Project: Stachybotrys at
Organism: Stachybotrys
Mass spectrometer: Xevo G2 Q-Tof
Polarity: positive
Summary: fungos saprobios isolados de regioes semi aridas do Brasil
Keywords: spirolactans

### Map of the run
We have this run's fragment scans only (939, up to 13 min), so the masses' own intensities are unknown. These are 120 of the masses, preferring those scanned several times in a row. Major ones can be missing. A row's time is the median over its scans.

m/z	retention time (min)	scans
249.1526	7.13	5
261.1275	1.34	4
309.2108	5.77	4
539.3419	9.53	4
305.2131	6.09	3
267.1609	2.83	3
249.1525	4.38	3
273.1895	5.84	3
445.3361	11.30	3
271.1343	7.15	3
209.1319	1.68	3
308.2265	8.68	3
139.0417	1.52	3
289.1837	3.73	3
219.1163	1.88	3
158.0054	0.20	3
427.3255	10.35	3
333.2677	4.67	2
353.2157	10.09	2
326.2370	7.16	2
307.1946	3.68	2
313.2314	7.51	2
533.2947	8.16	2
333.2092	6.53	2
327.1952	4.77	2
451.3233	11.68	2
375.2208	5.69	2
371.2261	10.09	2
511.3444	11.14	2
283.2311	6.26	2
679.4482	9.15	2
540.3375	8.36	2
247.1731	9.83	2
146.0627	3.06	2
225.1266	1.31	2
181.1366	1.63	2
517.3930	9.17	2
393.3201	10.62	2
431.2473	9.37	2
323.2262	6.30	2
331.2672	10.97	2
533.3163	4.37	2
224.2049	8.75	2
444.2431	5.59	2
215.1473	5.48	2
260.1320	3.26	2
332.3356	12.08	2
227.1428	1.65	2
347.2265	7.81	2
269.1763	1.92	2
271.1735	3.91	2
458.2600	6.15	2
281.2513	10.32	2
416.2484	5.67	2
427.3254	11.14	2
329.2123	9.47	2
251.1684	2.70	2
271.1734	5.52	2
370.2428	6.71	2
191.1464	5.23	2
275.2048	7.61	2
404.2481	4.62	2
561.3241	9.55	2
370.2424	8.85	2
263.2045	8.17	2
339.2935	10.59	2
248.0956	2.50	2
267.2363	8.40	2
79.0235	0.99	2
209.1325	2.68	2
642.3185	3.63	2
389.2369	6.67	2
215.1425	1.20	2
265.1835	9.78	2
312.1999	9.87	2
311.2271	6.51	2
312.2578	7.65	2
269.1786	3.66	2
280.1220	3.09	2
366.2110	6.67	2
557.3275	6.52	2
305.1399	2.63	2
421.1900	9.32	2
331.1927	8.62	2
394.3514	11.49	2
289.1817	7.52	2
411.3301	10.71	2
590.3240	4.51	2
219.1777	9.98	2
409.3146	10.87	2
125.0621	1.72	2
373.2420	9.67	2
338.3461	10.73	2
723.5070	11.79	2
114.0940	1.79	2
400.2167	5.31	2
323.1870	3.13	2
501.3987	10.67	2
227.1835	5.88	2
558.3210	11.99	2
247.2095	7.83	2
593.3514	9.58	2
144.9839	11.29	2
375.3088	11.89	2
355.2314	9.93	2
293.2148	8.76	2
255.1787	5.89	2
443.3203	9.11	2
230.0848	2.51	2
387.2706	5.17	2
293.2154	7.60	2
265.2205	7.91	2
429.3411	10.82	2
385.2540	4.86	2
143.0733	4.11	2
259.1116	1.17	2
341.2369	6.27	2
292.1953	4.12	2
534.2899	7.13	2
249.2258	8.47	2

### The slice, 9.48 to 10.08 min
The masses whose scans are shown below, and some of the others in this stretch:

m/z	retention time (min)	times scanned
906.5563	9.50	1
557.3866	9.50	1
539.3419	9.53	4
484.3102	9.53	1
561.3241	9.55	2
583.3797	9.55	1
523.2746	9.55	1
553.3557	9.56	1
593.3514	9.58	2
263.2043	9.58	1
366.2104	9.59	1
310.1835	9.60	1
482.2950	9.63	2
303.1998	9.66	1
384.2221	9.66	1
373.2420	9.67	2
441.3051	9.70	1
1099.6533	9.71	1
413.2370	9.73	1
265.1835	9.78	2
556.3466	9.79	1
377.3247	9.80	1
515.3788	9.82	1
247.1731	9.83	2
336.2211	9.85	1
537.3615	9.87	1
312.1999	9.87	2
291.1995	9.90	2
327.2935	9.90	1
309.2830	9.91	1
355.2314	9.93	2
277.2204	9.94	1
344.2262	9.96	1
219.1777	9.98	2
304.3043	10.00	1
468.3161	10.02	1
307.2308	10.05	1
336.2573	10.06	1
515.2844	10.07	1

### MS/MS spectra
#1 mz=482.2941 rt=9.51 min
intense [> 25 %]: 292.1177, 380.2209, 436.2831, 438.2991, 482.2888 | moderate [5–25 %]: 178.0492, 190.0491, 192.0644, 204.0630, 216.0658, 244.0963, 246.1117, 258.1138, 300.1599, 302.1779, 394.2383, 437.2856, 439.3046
Precursor loses CO2 to 438.2991, CH2O2 to 436.2831.

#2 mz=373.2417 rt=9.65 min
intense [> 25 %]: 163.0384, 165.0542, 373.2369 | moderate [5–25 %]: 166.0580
Ion C23H33O4+, likely [M+H]+ of C23H32O4; structure open. Estimated probability 0.94. Class: Prenol lipids.
Possible structures for C23H32O4 [M+H]+ (probability): LL-Z1272.Episilon, CC(=CCc1c(O)cc(C)c(C=O)c1O)CCC1(C)C(C)CCC(=O)C1C: 0.23 | Cc1cc(O)c2c(c1C=O)OC1(C2)C(C)CCC2C(C)(C)C(O)CCC21C: 0.17 | CC1=C(Cc2c(O)cc(C)c(C=O)c2O)C2(C)CCC(O)C(C)(C)C2CC1: 0.05 | none of these: 0.55
Peaks: 163.0384 C9H7O3+ | 165.0542 C9H9O3+ | 373.2369 C23H33O4+ precursor

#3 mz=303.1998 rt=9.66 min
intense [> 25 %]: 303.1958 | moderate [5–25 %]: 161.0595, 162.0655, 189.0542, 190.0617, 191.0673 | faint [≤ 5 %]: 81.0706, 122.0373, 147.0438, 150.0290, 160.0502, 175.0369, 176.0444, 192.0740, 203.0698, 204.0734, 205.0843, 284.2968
Ion formula probably C19H27O3+. Estimated probability 0.57.
Peaks: 81.0706 C6H9+ | 147.0438 C9H7O2+ | 161.0595 C10H9O2+ | 189.0542 C11H9O3+ | 190.0617 C11H10O3+• | 203.0698 C12H11O3+ | 205.0843 C12H13O3+ loss of C7H14 | 303.1958 C19H27O3+ precursor

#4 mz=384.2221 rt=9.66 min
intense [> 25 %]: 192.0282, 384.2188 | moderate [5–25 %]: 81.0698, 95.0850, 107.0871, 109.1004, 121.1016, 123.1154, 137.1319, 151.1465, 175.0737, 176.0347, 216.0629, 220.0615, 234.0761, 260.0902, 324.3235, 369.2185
Small ions: 137.1319 C10H17+, 121.1016 C9H13+, 109.1004 C8H13+, 95.0850 C7H11+, 81.0698 C6H9+.

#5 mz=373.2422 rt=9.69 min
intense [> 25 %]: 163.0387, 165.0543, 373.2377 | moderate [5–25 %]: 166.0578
Ion C23H33O4+, likely [M+H]+ of C23H32O4; structure open. Estimated probability 0.94. Class: Prenol lipids.
Possible structures for C23H32O4 [M+H]+ (probability): LL-Z1272.Episilon, CC(=CCc1c(O)cc(C)c(C=O)c1O)CCC1(C)C(C)CCC(=O)C1C: 0.23 | Cc1cc(O)c2c(c1C=O)OC1(C2)C(C)CCC2C(C)(C)C(O)CCC21C: 0.17 | CC1=C(Cc2c(O)cc(C)c(C=O)c2O)C2(C)CCC(O)C(C)(C)C2CC1: 0.05 | none of these: 0.55
Peaks: 163.0387 C9H7O3+ | 165.0543 C9H9O3+ | 373.2377 C23H33O4+ precursor

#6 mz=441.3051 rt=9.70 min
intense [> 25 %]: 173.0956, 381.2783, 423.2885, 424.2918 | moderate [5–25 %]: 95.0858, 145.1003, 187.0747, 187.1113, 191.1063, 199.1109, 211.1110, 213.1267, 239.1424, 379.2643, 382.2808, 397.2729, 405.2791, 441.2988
Ion formula C28H41O4+; adduct and structure open. Estimated probability 1.00.
Peaks: 95.0858 C7H11+ | 145.1003 C11H13+ | 173.0956 C12H13O+ | 187.0747 C12H11O2+ | 187.1113 C13H15O+ | 191.1063 C12H15O2+ | 199.1109 C14H15O+ | 211.1110 C15H15O+ | 213.1267 C15H17O+ | 239.1424 C17H19O+ | 379.2643 C26H35O2+ loss of C2H6O2 | 381.2783 C26H37O2+ loss of C2H4O2 | 397.2729 C26H37O3+ loss of C2H4O | 405.2791 C28H37O2+ loss of 2 H2O | 423.2885 C28H39O3+ loss of H2O | 441.2988 C28H41O4+ precursor

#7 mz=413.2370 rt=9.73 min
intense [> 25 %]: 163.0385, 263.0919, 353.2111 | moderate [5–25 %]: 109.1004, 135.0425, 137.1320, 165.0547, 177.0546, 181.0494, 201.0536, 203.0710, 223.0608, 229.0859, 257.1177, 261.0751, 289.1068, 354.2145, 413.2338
Ion formula C25H33O5+; adduct and structure open. Estimated probability 1.00.
Peaks: 109.1004 C8H13+ | 137.1320 C10H17+ | 163.0385 C9H7O3+ | 165.0547 C9H9O3+ | 177.0546 C10H9O3+ | 181.0494 C9H9O4+ | 201.0536 C12H9O3+ | 203.0710 C12H11O3+ | 223.0608 C11H11O5+ | 229.0859 C14H13O3+ | 257.1177 C16H17O3+ | 261.0751 C14H13O5+ | 263.0919 C14H15O5+ | 289.1068 C16H17O5+ | 353.2111 C23H29O3+ loss of C2H4O2 | 413.2338 C25H33O5+ precursor

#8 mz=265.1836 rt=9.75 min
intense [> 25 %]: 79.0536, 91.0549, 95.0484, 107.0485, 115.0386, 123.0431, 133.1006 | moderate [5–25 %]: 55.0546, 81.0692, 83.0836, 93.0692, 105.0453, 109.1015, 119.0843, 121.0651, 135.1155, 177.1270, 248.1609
Ion formula probably C16H25O3+. Estimated probability 0.59.
Peaks: 55.0546 C4H7+ | 79.0536 C6H7+ | 81.0692 C6H9+ | 91.0549 C7H7+ | 93.0692 C7H9+ | 95.0484 C6H7O+ | 107.0485 C7H7O+ | 109.1015 C8H13+ | 115.0386 C5H7O3+ | 119.0843 C9H11+ | 121.0651 C8H9O+ | 123.0431 C7H7O2+ | 133.1006 C10H13+ | 135.1155 C10H15+ | 177.1270 C12H17O+ loss of C4H8O2

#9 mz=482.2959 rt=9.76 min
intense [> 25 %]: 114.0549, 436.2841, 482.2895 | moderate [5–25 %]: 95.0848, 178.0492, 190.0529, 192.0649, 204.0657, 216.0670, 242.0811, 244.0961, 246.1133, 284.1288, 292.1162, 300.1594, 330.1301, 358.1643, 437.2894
Ion C29H40NO5+, likely [M+H]+ of C29H39NO5; structure open. Estimated probability 0.80.
Possible structures for C29H41NO6 [M+H-H2O]+ (probability): SMTP-5, CC(C)=CCCC(C)=CCCC1(C)Oc2c(c(O)cc3c2CN(C(CC(C)C)C(=O)O)C3=O)CC1O: 0.11 | none of these: 0.89
Peaks: 95.0848 C7H11+ | 114.0549 C5H8NO2+ | 178.0492 C9H8NO3+ | 192.0649 C10H10NO3+ | 204.0657 C11H10NO3+ | 242.0811 C14H12NO3+ | 244.0961 C14H14NO3+ | 246.1133 C14H16NO3+ | 284.1288 C17H18NO3+ | 292.1162 C15H18NO5+ | 300.1594 C18H22NO3+ | 358.1643 C20H24NO5+ | 436.2841 C28H38NO3+ loss of CH2O2 | 482.2895 C29H40NO5+ precursor

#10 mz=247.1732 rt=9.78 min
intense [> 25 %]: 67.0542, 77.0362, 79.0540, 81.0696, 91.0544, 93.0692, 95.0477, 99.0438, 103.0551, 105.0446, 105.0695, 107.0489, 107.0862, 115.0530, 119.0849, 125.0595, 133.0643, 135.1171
Ion formula C16H23O2+; adduct and structure open. Estimated probability 0.98.
Peaks: 67.0542 C5H7+ | 79.0540 C6H7+ | 81.0696 C6H9+ | 91.0544 C7H7+ | 93.0692 C7H9+ | 99.0438 C5H7O2+ | 103.0551 C8H7+ | 105.0695 C8H9+ | 107.0489 C7H7O+ | 107.0862 C8H11+ | 115.0530 C9H7+ | 119.0849 C9H11+ | 125.0595 C7H9O2+ | 133.0643 C9H9O+ | 135.1171 C10H15+

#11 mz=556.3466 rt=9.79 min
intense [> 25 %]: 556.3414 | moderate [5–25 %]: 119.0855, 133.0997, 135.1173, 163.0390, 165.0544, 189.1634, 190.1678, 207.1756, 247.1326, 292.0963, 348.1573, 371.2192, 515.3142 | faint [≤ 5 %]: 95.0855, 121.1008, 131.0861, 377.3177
Small ions: 135.1173 C10H15+, 131.0861 C10H11+, 121.1008 C9H13+, 119.0855 C9H11+, 95.0855 C7H11+.

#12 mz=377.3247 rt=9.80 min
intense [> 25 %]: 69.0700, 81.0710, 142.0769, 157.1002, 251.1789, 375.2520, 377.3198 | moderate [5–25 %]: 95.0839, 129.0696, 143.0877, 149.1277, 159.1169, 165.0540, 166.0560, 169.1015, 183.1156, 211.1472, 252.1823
Ion formula probably C28H41+. Estimated probability 0.50.
Peaks: 69.0700 C5H9+ | 129.0696 C10H9+ | 142.0769 C11H10+• | 157.1002 C12H13+ | 159.1169 C12H15+ | 169.1015 C13H13+ | 183.1156 C14H15+ | 211.1472 C16H19+ | 251.1789 C19H23+ | 377.3198 C28H41+ precursor

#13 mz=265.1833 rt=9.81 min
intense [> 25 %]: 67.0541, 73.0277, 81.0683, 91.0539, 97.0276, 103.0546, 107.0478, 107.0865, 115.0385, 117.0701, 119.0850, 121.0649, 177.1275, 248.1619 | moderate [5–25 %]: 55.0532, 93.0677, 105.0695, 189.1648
Ion formula C16H25O3+; adduct and structure open. Estimated probability 0.98.
Peaks: 55.0532 C4H7+ | 67.0541 C5H7+ | 73.0277 C3H5O2+ | 91.0539 C7H7+ | 97.0276 C5H5O2+ | 103.0546 C8H7+ | 105.0695 C8H9+ | 107.0478 C7H7O+ | 115.0385 C5H7O3+ | 117.0701 C9H9+ | 119.0850 C9H11+ | 121.0649 C8H9O+ | 177.1275 C12H17O+ loss of C4H8O2

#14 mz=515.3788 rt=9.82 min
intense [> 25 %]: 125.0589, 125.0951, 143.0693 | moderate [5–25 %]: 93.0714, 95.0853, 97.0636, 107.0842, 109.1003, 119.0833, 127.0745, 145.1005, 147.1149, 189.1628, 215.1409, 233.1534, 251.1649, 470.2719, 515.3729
Ion formula probably C32H51O5+. Estimated probability 0.86.
Peaks: 95.0853 C7H11+ | 97.0636 C6H9O+ | 107.0842 C8H11+ | 109.1003 C8H13+ | 125.0589 C7H9O2+ | 125.0951 C8H13O+ | 127.0745 C7H11O2+ | 143.0693 C7H11O3+ | 145.1005 C11H13+ | 189.1628 C14H21+ | 233.1534 C15H21O2+ | 251.1649 C15H23O3+ | 515.3729 C32H51O5+ precursor

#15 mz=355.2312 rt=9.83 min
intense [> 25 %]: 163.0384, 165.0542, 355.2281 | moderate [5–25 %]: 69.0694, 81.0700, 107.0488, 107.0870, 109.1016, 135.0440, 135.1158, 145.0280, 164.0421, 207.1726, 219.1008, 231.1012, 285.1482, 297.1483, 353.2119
Ion C23H31O3+, likely [M+H]+ of C23H30O3; structure open. Estimated probability 0.80.
Peaks: 69.0694 C5H9+ | 81.0700 C6H9+ | 107.0488 C7H7O+ | 109.1016 C8H13+ | 135.0440 C8H7O2+ | 135.1158 C10H15+ | 145.0280 C9H5O2+ | 163.0384 C9H7O3+ | 165.0542 C9H9O3+ | 207.1726 C14H23O+ | 219.1008 C13H15O3+ | 231.1012 C14H15O3+ | 285.1482 C18H21O3+ loss of C5H10 | 297.1483 C19H21O3+ loss of C4H10 | 355.2281 C23H31O3+ precursor

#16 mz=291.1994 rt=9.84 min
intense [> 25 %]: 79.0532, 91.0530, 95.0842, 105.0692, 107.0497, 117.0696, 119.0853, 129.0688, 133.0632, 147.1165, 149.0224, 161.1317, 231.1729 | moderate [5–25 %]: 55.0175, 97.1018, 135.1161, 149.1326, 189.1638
Ion formula probably C18H27O3+. Estimated probability 0.86.
Peaks: 55.0175 C3H3O+ | 79.0532 C6H7+ | 91.0530 C7H7+ | 95.0842 C7H11+ | 97.1018 C7H13+ | 105.0692 C8H9+ | 107.0497 C7H7O+ | 117.0696 C9H9+ | 119.0853 C9H11+ | 129.0688 C10H9+ | 135.1161 C10H15+ | 147.1165 C11H15+ | 149.0224 C8H5O3+ | 149.1326 C11H17+ | 161.1317 C12H17+ | 189.1638 C14H21+ | 231.1729 C16H23O+ loss of C2H4O2

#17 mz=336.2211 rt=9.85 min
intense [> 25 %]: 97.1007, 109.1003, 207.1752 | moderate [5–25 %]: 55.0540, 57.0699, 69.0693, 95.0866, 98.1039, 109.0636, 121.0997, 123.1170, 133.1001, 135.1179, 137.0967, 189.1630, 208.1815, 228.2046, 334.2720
Ion formula C19H30NO4+; adduct and structure open. Estimated probability 0.97.
Peaks: 55.0540 C4H7+ | 57.0699 C4H9+ | 69.0693 C5H9+ | 97.1007 C7H13+ | 109.0636 C7H9O+ | 109.1003 C8H13+ | 123.1170 C9H15+ | 133.1001 C10H13+ | 137.0967 C9H13O+ | 189.1630 C14H21+ | 207.1752 C14H23O+

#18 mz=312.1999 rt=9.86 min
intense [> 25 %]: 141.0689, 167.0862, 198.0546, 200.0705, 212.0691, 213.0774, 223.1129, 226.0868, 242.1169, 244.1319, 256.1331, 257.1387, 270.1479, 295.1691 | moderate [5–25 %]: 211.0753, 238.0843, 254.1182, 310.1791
Ion formula probably C20H26NO2+. Estimated probability 0.68.
Peaks: 141.0689 C11H9+ | 167.0862 C13H11+ | 198.0546 C12H8NO2+ | 200.0705 C12H10NO2+ | 211.0753 C14H11O2+ | 212.0691 C13H10NO2+ | 213.0774 C13H11NO2+• | 226.0868 C14H12NO2+ loss of C6H14 | 242.1169 C15H16NO2+ loss of C5H10 | 244.1319 C15H18NO2+ loss of C5H8 | 254.1182 C16H16NO2+ loss of C4H10 | 256.1331 C16H18NO2+ loss of C4H8 | 270.1479 C17H20NO2+ loss of C3H6 | 295.1691 C20H23O2+ loss of NH3

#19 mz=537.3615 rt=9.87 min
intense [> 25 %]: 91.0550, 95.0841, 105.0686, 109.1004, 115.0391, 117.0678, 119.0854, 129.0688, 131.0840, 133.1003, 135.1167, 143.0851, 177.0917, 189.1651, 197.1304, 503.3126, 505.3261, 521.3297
Ion formula probably C32H50NaO5+. Another ion of the same compound would help confirm this. Estimated probability 0.81.
Peaks: 91.0550 C7H7+ | 105.0686 C8H9+ | 109.1004 C8H13+ | 115.0391 C5H7O3+ | 119.0854 C9H11+ | 129.0688 C10H9+ | 133.1003 C10H13+ | 135.1167 C10H15+ | 143.0851 C11H11+ | 177.0917 C11H13O2+ | 505.3261 C31H46NaO4+ loss of CH4O

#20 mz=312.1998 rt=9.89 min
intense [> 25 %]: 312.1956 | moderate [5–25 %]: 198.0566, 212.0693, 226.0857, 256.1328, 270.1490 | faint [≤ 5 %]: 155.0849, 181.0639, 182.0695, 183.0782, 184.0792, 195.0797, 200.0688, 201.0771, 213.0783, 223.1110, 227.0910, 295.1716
Ion formula probably C20H26NO2+. Estimated probability 0.68.
Peaks: 155.0849 C12H11+ | 181.0639 C13H9O+ | 195.0797 C14H11O+ | 200.0688 C12H10NO2+ | 201.0771 C12H11NO2+• | 212.0693 C13H10NO2+ | 213.0783 C13H11NO2+• | 223.1110 C16H15O+ loss of C4H11NO | 226.0857 C14H12NO2+ loss of C6H14 | 256.1328 C16H18NO2+ loss of C4H8 | 270.1490 C17H20NO2+ loss of C3H6 | 312.1956 C20H26NO2+ precursor

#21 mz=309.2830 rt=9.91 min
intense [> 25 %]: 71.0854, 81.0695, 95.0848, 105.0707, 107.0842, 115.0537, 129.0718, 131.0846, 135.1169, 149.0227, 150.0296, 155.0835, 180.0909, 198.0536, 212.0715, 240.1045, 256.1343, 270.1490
Ion formula probably C20H37O2+. Some main peaks are unassigned, so the spectrum may be mixed.

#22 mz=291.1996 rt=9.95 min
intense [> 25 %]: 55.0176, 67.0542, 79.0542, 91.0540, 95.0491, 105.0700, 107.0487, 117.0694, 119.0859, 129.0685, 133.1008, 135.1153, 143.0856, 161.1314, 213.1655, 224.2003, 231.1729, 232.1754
Ion formula C18H27O3+; adduct and structure open. Estimated probability 0.94.
Peaks: 55.0176 C3H3O+ | 67.0542 C5H7+ | 79.0542 C6H7+ | 91.0540 C7H7+ | 95.0491 C6H7O+ | 105.0700 C8H9+ | 107.0487 C7H7O+ | 117.0694 C9H9+ | 119.0859 C9H11+ | 129.0685 C10H9+ | 133.1008 C10H13+ | 143.0856 C11H11+ | 161.1314 C12H17+ | 231.1729 C16H23O+ loss of C2H4O2

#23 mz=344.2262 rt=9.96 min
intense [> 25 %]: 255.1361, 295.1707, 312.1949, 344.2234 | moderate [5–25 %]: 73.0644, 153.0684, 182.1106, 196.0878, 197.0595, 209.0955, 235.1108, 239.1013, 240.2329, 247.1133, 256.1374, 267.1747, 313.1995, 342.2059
Ion C21H30NO3+, likely [M+H]+ of C21H29NO3; structure open. Estimated probability 0.87.
Peaks: 73.0644 C4H9O+ | 153.0684 C12H9+ | 196.0878 C14H12O+• | 255.1361 C17H19O2+ loss of C4H11NO | 267.1747 C19H23O+ loss of C2H7NO2 | 312.1949 C20H26NO2+ loss of CH4O | 344.2234 C21H30NO3+ precursor

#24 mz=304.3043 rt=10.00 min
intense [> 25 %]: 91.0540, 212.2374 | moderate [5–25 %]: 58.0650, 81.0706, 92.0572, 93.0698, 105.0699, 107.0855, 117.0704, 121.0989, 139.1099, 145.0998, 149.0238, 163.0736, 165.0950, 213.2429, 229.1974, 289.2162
Ion formula probably C21H38N+. Estimated probability 0.86. Class: Benzene and substituted derivatives.
Peaks: 58.0650 C3H8N+ | 81.0706 C6H9+ | 91.0540 C7H7+ | 93.0698 C7H9+ | 105.0699 C8H9+ | 107.0855 C8H11+ | 117.0704 C9H9+ | 145.0998 C11H13+ | 212.2374 C14H30N+ loss of C7H8

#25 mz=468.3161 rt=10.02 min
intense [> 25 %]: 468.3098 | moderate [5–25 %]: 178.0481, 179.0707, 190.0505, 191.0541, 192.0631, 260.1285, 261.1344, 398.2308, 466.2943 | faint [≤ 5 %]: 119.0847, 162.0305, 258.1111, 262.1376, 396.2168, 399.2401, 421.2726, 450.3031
Small ions: 119.0847 C9H11+.

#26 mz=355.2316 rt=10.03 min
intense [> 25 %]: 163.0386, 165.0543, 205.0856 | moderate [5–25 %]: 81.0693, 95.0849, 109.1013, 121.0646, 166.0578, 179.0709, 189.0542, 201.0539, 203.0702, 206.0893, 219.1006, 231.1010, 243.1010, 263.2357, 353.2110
[M+H]+ of C23H30O3; probably CC(C)=CCCC(C)=CCCC1(C)C=Cc2c(O)cc(C)c(C=O)c2O1 or a near isomer. Estimated probability 0.74.
Peaks: 81.0693 C6H9+ | 95.0849 C7H11+ | 109.1013 C8H13+ | 121.0646 C8H9O+ | 163.0386 C9H7O3+ | 165.0543 C9H9O3+ | 179.0709 C10H11O3+ | 189.0542 C11H9O3+ | 201.0539 C12H9O3+ | 203.0702 C12H11O3+ | 205.0856 C12H13O3+ | 219.1006 C13H15O3+ | 231.1010 C14H15O3+ | 243.1010 C15H15O3+

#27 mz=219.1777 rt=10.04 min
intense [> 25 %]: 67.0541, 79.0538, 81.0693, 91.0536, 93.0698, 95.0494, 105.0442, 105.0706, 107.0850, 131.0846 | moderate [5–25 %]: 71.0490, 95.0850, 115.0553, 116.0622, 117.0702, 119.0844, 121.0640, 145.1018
Ion formula C15H23O+; adduct and structure open. Estimated probability 1.00.
Peaks: 67.0541 C5H7+ | 71.0490 C4H7O+ | 79.0538 C6H7+ | 81.0693 C6H9+ | 91.0536 C7H7+ | 93.0698 C7H9+ | 95.0494 C6H7O+ | 95.0850 C7H11+ | 105.0706 C8H9+ | 107.0850 C8H11+ | 116.0622 C9H8+• | 117.0702 C9H9+ | 119.0844 C9H11+ | 121.0640 C8H9O+ loss of C7H14 | 131.0846 C10H11+ loss of C5H12O | 145.1018 C11H13+ loss of C4H10O

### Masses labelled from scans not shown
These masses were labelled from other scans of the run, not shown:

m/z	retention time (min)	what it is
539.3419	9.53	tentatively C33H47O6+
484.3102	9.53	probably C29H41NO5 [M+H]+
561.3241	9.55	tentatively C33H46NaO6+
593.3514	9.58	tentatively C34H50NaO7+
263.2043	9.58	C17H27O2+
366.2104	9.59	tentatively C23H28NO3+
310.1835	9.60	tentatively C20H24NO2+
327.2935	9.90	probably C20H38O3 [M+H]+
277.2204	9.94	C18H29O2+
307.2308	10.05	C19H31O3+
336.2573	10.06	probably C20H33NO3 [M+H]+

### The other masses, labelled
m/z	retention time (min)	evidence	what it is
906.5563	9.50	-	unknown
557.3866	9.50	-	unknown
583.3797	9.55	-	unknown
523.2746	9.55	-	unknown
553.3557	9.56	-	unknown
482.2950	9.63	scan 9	probably C29H39NO5 [M+H]+
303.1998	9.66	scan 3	tentatively C19H27O3+
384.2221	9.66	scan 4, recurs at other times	unknown (perhaps background, or a peak's tail)
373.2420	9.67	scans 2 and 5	probably C23H32O4 [M+H]+
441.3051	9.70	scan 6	C28H41O4+
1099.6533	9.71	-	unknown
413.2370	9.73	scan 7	C25H33O5+
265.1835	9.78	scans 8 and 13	tentatively C16H25O3+
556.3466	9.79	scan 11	unknown
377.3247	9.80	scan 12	tentatively C28H41+
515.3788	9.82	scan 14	tentatively C32H51O5+
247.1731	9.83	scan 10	C16H23O2+
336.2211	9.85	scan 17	C19H30NO4+
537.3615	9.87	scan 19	tentatively C32H50NaO5+
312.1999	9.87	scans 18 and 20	tentatively C20H26NO2+
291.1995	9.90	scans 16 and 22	tentatively C18H27O3+
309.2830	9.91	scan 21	tentatively C20H37O2+ (the spectrum may be mixed)
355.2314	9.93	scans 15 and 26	likely CC(C)=CCCC(C)=CCCC1(C)C=Cc2c(O)cc(C)c(C=O)c2O1 or an isomer, C23H30O3 [M+H]+
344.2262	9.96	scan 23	probably C21H29NO3 [M+H]+
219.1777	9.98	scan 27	C15H23O+
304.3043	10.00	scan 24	tentatively C21H38N+
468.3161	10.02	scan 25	unknown
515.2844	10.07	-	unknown